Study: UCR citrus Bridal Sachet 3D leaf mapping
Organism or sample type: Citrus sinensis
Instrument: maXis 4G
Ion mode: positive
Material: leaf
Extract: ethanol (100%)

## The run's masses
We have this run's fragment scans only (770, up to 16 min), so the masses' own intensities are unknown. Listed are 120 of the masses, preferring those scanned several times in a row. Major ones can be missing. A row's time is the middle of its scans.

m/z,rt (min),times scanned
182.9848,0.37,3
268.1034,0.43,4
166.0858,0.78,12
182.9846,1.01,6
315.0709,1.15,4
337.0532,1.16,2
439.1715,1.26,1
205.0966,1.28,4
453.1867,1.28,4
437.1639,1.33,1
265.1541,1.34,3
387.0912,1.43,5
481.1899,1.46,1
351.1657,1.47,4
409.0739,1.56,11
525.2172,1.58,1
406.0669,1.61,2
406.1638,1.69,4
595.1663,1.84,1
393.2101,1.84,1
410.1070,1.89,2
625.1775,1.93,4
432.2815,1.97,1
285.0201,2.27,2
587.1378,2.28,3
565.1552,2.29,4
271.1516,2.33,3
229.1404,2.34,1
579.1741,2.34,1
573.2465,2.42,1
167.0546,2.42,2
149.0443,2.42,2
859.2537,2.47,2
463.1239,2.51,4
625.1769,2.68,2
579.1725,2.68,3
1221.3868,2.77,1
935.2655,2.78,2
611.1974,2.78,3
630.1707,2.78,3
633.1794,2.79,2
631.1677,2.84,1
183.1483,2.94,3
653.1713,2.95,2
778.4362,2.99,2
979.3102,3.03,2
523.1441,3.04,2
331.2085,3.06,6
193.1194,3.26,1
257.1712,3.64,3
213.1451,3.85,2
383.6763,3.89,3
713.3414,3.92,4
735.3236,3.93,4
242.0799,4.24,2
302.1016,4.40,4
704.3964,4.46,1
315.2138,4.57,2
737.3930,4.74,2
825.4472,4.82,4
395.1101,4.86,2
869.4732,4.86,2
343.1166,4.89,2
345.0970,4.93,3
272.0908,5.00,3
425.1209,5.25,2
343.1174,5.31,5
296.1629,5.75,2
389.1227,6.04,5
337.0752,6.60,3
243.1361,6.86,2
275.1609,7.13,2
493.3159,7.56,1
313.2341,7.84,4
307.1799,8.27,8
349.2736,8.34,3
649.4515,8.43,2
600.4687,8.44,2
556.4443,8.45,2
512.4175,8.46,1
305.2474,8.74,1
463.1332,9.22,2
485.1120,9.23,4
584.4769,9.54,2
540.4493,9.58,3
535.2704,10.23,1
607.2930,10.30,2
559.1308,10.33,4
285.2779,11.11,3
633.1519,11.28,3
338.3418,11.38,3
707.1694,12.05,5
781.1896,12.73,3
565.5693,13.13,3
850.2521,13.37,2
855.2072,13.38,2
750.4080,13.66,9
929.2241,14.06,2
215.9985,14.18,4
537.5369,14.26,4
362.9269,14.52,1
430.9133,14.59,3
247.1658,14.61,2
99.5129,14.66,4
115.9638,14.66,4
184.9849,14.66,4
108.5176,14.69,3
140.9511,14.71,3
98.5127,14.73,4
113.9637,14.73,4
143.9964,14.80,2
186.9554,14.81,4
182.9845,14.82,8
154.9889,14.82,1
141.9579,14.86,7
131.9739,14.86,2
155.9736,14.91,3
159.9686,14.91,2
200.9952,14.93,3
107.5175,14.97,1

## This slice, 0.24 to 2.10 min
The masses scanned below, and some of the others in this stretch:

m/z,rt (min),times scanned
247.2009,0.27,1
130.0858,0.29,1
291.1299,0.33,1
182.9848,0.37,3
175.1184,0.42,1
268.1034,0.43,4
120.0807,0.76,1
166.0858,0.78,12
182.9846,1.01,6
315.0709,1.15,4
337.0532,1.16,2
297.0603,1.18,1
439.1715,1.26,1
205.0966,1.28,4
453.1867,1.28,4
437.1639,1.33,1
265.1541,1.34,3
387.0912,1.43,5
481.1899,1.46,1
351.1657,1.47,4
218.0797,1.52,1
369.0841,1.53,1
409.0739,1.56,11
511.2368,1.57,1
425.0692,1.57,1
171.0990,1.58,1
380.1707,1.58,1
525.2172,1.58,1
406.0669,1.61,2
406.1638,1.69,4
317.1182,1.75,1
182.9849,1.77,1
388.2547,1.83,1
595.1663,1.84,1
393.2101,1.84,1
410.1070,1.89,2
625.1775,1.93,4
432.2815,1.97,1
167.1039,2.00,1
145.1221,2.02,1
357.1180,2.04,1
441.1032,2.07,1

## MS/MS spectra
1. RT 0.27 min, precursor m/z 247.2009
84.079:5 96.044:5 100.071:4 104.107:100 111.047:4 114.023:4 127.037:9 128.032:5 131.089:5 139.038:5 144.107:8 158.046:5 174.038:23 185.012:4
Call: Formula candidates: C12H27N2O3+ 0.12.

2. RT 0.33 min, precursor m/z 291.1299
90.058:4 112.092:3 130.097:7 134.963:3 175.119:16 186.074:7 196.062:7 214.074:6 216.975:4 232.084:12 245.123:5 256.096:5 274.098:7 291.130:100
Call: Ion formula probably C10H19N4O6+. This scan alone may not settle the call.

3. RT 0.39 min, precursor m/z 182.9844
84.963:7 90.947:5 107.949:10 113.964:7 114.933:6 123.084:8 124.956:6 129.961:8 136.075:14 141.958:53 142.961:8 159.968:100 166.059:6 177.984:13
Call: Reads as inorganic or metal-containing ion. Confidence 0.80.

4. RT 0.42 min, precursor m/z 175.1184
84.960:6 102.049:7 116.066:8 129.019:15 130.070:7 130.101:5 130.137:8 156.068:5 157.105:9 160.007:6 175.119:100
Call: The ion is C6H15N4O2+. This scan alone may not settle the call.

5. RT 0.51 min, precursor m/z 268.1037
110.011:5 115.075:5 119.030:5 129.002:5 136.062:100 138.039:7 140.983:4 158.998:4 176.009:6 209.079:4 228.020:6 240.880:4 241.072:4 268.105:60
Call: Likely formula C10H13N5O4 ([M+H]+, ion C10H14N5O4+). Confidence 0.89.
Annotated peaks: 268.105 = C10H14N5O4+ precursor; 136.062 = C5H6N5+ (C5H8O4 lost); 115.075 = C6H11O2+ (C4H3N5O2 lost)
Possible structures for C10H13N5O4 [M+H]+ (probability): Adenosine, Nc1ncnc2c1ncn2C1OC(CO)C(O)C1O 0.17; none of these 0.83

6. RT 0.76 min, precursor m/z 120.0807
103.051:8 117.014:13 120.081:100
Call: Ion formula probably C8H10N+. May be an in-source fragment.

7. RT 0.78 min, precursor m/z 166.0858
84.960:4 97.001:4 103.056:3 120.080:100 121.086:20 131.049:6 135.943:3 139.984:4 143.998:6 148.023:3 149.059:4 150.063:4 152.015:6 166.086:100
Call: Likely formula C9H11NO2 ([M+H]+, ion C9H12NO2+). This scan alone may not settle the call. Confidence 0.89.
Annotated peaks: 166.086 = C9H12NO2+ precursor; 131.049 = C9H7O+ (H2O + NH3 lost); 120.080 = C8H10N+ (CH2O2 lost)
Possible structures for C9H11NO2 [M+H]+ (probability): Phenylalanine, NC(Cc1ccccc1)C(=O)O 0.25; 4,5,6,7-tetrahydro-3H-indole-5-carboxylic acid, O=C(O)C1CCC2=C(CC=N2)C1 0.03; none of these 0.72

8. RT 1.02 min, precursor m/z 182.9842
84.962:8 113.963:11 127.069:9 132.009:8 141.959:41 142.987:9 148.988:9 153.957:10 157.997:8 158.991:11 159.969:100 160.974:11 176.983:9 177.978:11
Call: Reads as inorganic or metal-containing ion. This scan alone may not settle the call. Confidence 0.78.

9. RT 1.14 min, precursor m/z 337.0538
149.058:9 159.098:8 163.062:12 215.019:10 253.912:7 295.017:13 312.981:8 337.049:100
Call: The ion is C13H14NaO9+. This ion alone may not settle the call.

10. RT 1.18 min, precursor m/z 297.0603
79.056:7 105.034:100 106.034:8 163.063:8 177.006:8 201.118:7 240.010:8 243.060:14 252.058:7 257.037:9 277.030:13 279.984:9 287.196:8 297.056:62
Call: Likely formula C13H12O8 ([M+H]+, ion C13H13O8+). This scan alone may not settle the call. Confidence 0.72.
Annotated peaks: 297.056 = C13H13O8+ precursor; 105.034 = C7H5O+ (C6H8O7 lost)
Possible structures for C13H12O8 [M+H]+ (probability): 2-(2-benzoyloxy-2-oxoethyl)-2-hydroxybutanedioic acid, O=C(O)CC(O)(CC(=O)OC(=O)c1ccccc1)C(=O)O 0.08; 2-benzoyloxypropane-1,2,3-tricarboxylic acid, O=C(O)CC(CC(=O)O)(OC(=O)c1ccccc1)C(=O)O 0.05; none of these 0.87

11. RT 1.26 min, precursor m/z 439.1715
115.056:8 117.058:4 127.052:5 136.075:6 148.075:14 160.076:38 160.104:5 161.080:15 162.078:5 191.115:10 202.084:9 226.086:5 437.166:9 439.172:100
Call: Likely formula C20H26N2O9 ([M+H]+, ion C20H27N2O9+). This scan alone may not settle the call. Confidence 0.93.
Annotated peaks: 439.172 = C20H27N2O9+ precursor; 226.086 = C14H12NO2+; 202.084 = C12H12NO2+; 160.076 = C10H10NO+; 148.075 = C9H10NO+; 136.075 = C8H10NO+; 127.052 = C10H7+
Possible structures for C20H26N2O9 [M+H]+ (probability): CNCCc1c[nH]c2ccc(OC3OC(COC(=O)CC(=O)O)C(O)C(O)C3O)cc12 (in silico) 0.16; none of these 0.84

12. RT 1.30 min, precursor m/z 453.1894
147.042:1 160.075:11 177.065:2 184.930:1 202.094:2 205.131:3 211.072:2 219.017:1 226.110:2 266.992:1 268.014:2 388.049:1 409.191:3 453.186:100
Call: Likely formula C21H28N2O9 ([M+H]+, ion C21H29N2O9+). This scan alone may not settle the call. Confidence 0.88.
Annotated peaks: 453.186 = C21H29N2O9+ precursor; 211.072 = C9H11N2O4+; 205.131 = C12H17N2O+; 177.065 = C9H9N2O2+; 160.075 = C10H10NO+

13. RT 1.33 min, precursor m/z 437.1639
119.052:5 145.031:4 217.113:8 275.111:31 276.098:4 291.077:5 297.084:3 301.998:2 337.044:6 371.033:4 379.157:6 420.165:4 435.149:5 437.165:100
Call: Likely formula C16H30O12 ([M+Na]+, ion C16H30NaO12+). This ion alone may not settle the call. Confidence 0.83.

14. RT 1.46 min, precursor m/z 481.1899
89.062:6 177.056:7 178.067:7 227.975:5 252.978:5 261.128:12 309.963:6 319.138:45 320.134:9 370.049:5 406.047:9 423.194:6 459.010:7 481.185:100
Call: Ion formula probably C18H34NaO13+. This ion alone may not settle the call.

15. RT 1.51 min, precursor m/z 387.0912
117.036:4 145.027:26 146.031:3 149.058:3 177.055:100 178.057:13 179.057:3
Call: [M+H]+ of C16H18O11; best candidate, uncertain: O-Feruloylgalactaric acid, COc1cc(C=CC(=O)OC(C(=O)O)C(O)C(O)C(O)C(=O)O)ccc1O. Confidence 0.50.
Annotated peaks: 177.055 = C10H9O3+; 145.027 = C9H5O2+
Possible structures for C16H18O11 [M+H]+ (probability): O-Feruloylgalactaric acid, COc1cc(C=CC(=O)OC(C(=O)O)C(O)C(O)C(O)C(=O)O)ccc1O 0.50; none of these 0.50

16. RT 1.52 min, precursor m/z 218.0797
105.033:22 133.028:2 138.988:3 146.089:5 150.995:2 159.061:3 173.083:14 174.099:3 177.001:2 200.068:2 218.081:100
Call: Losses from the precursor: H2O to 200.068. Formula candidates: C12H12NO3+ 0.92. If right, neutral C12H11NO3, [M+H]+. Under C12H12NO3+: assigned product ions: 200.068 C12H10NO2+, 133.028 C8H5O2+, 105.033 C7H5O+.

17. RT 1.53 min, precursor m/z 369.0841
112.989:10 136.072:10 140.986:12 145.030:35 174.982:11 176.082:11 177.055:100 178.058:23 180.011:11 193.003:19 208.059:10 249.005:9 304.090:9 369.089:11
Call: Likely formula C16H16O10 ([M+H]+, ion C16H17O10+). This scan alone may not settle the call. Confidence 0.71.
Annotated peaks: 177.055 = C10H9O3+ (C6H8O7 lost)

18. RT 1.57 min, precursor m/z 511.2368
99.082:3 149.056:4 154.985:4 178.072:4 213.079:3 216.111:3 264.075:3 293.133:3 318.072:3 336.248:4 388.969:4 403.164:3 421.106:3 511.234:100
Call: The ion is C20H40NaO13+. This ion alone may not settle the call.

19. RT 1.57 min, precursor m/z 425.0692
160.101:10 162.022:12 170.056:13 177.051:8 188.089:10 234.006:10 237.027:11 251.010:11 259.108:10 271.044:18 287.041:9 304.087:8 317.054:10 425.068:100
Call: The ion is C16H18NaO12+. This ion alone may not settle the call.

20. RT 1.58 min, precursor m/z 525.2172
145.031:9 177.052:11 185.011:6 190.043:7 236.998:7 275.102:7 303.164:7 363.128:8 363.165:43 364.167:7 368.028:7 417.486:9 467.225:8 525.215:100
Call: Ion formula probably C20H38NaO14+. This ion alone may not settle the call.

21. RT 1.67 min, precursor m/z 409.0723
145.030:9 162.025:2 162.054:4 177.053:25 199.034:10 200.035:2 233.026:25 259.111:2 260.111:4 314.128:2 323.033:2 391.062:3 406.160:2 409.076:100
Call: Likely O-Feruloylgalactaric acid, COc1cc(C=CC(=O)OC(C(=O)O)C(O)C(O)C(O)C(=O)O)ccc1O (C16H18O11, [M+Na]+). Confidence 0.80.
Annotated peaks: 409.076 = C16H18NaO11+ precursor; 391.062 = C16H16NaO10+ (H2O lost); 323.033 = C12H12NaO9+ (C4H6O2 lost); 233.026 = C6H10NaO8+ (C10H8O3 lost); 199.034 = C10H8NaO3+; 177.053 = C10H9O3+ feruloyl acylium
Possible structures for C16H18O11 [M+Na]+ (probability): O-Feruloylgalactaric acid, COc1cc(C=CC(=O)OC(C(=O)O)C(O)C(O)C(O)C(=O)O)ccc1O 0.80; none of these 0.20

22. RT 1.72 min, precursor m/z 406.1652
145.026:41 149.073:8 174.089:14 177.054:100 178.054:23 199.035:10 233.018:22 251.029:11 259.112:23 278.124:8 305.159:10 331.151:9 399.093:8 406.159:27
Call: Ion formula probably C24H24NO5+. This scan alone may not settle the call. Confidence 0.80.
Annotated peaks: 406.159 = C24H24NO5+ precursor; 259.112 = C19H15O+ (C5H9NO4 lost); 177.054 = C10H9O3+; 174.089 = C11H12NO+; 145.026 = C9H5O2+

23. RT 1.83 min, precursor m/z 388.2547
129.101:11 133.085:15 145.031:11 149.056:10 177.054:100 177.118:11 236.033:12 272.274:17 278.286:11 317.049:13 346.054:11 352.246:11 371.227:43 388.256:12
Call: Likely Octaethylene glycol, OCCOCCOCCOCCOCCOCCOCCOCCO (C16H34O9, [M+NH4]+). This scan alone may not settle the call. Confidence 0.85.
Annotated peaks: 388.256 = C16H38NO9+ precursor; 371.227 = C16H35O9+ (NH3 lost); 177.054 = C10H9O3+; 133.085 = C6H13O3+ from *CCOCCOCCO
Possible structures for C16H34O9 [M+NH4]+ (probability): Octaethylene glycol, OCCOCCOCCOCCOCCOCCOCCOCCO 0.85; none of these 0.15

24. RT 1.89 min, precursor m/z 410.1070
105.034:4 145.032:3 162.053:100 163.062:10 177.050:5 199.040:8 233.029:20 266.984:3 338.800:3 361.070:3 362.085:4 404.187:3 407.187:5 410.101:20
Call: Likely formula C18H19NO10 ([M+H]+, ion C18H20NO10+). Confidence 0.87.
Annotated peaks: 233.029 = C8H9O8+ (C10H11NO2 lost); 199.040 = C12H7O3+; 162.053 = C9H8NO2+

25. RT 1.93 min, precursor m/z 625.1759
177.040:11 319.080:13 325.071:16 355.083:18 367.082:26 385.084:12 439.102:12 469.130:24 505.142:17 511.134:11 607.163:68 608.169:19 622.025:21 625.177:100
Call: Ion formula probably C28H33O16+. Confidence 0.80.
Annotated peaks: 625.177 = C28H33O16+ precursor; 607.163 = C28H31O15+ (H2O lost); 469.130 = C21H25O12+ (C7H8O4 lost); 325.071 = C18H13O6+; 319.080 = C16H15O7+; 177.040 = C6H9O6+

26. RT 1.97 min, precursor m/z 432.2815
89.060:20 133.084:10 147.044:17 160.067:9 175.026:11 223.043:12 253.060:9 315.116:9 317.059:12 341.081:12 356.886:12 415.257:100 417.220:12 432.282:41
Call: Ion formula probably C18H42NO10+. This scan alone may not settle the call.

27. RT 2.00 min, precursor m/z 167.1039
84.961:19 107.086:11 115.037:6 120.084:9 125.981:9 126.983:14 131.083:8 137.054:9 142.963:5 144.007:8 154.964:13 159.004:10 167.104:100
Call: Ion formula probably C6H11N6+. This scan alone may not settle the call.

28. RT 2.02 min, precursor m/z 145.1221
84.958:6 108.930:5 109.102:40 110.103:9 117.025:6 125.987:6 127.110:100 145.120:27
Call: Likely formula C8H16O2 ([M+H]+, ion C8H17O2+). Confidence 0.84.
Annotated peaks: 145.120 = C8H17O2+ precursor; 127.110 = C8H15O+ (H2O lost); 109.102 = C8H13+ (2 H2O lost)
Possible structures for C8H16O2 [M+H]+ (probability): Tetrahydro-2,5-dimethyl-2H-pyranmethanol, CC1CCC(C)(CO)OC1 0.13; none of these 0.87

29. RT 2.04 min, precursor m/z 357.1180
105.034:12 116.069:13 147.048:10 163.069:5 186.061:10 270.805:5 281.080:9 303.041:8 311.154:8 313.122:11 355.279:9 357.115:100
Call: Ion formula probably C14H22NaO9+. This ion alone may not settle the call.

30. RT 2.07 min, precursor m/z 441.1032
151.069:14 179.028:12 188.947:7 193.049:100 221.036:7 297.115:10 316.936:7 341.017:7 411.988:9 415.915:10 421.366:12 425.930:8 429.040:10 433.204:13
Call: Ion formula probably C19H21O12+. This scan alone may not settle the call. Confidence 0.82.
Annotated peaks: 193.049 = C10H9O4+

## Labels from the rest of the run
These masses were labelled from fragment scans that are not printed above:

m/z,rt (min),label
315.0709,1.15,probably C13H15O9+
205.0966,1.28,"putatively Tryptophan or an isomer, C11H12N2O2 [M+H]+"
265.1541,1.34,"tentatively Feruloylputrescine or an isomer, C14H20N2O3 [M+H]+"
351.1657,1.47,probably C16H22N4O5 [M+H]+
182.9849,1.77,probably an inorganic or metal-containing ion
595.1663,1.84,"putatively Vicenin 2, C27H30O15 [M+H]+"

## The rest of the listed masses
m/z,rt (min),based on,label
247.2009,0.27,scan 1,unassigned
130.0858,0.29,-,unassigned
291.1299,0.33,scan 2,tentatively C10H19N4O6+
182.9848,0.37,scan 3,probably an inorganic or metal-containing ion
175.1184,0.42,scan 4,probably C6H15N4O2+
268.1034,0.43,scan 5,probably C10H13N5O4 [M+H]+
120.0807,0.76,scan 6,tentatively C8H10N+
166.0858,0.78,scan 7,probably C9H11NO2 [M+H]+
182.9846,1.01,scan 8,probably an inorganic or metal-containing ion
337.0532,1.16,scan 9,probably C13H14NaO9+
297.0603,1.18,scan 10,probably C13H12O8 [M+H]+
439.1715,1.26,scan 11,probably C20H26N2O9 [M+H]+
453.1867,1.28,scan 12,probably C21H28N2O9 [M+H]+
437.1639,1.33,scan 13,probably C16H30O12 [M+Na]+
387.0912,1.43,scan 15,"tentatively O-Feruloylgalactaric acid, C16H18O11 [M+H]+"
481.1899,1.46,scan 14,tentatively C18H34NaO13+
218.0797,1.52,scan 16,unassigned
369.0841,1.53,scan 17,probably C16H16O10 [M+H]+
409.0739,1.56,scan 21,"likely O-Feruloylgalactaric acid, C16H18O11 [M+Na]+"
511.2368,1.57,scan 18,probably C20H40NaO13+
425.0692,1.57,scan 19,probably C16H18NaO12+
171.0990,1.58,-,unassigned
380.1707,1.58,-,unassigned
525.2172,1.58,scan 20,tentatively C20H38NaO14+
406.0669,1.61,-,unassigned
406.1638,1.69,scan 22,tentatively C24H24NO5+
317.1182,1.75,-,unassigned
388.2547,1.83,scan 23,"likely Octaethylene glycol, C16H34O9 [M+NH4]+, usually a lab contaminant"
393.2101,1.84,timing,"probably [M+Na]+ of the molecule that gives 388.2547 (likely Octaethylene glycol), usually a lab contaminant"
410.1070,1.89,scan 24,probably C18H19NO10 [M+H]+
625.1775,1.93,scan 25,tentatively C28H33O16+
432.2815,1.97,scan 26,tentatively C18H42NO10+
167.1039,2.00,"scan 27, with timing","tentatively C6H11N6+, though it may just be [M+Na]+ of the molecule that gives 145.1221 (C8H16O2)"
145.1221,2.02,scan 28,probably C8H16O2 [M+H]+
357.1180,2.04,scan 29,tentatively C14H22NaO9+
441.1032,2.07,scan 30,tentatively C19H21O12+

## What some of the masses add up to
- At 1.83 min, 2 masses probably come from one molecule, likely Octaethylene glycol (C16H34O9), usually a lab contaminant: 388.2547 [M+NH4]+ and 393.2101 [M+Na]+.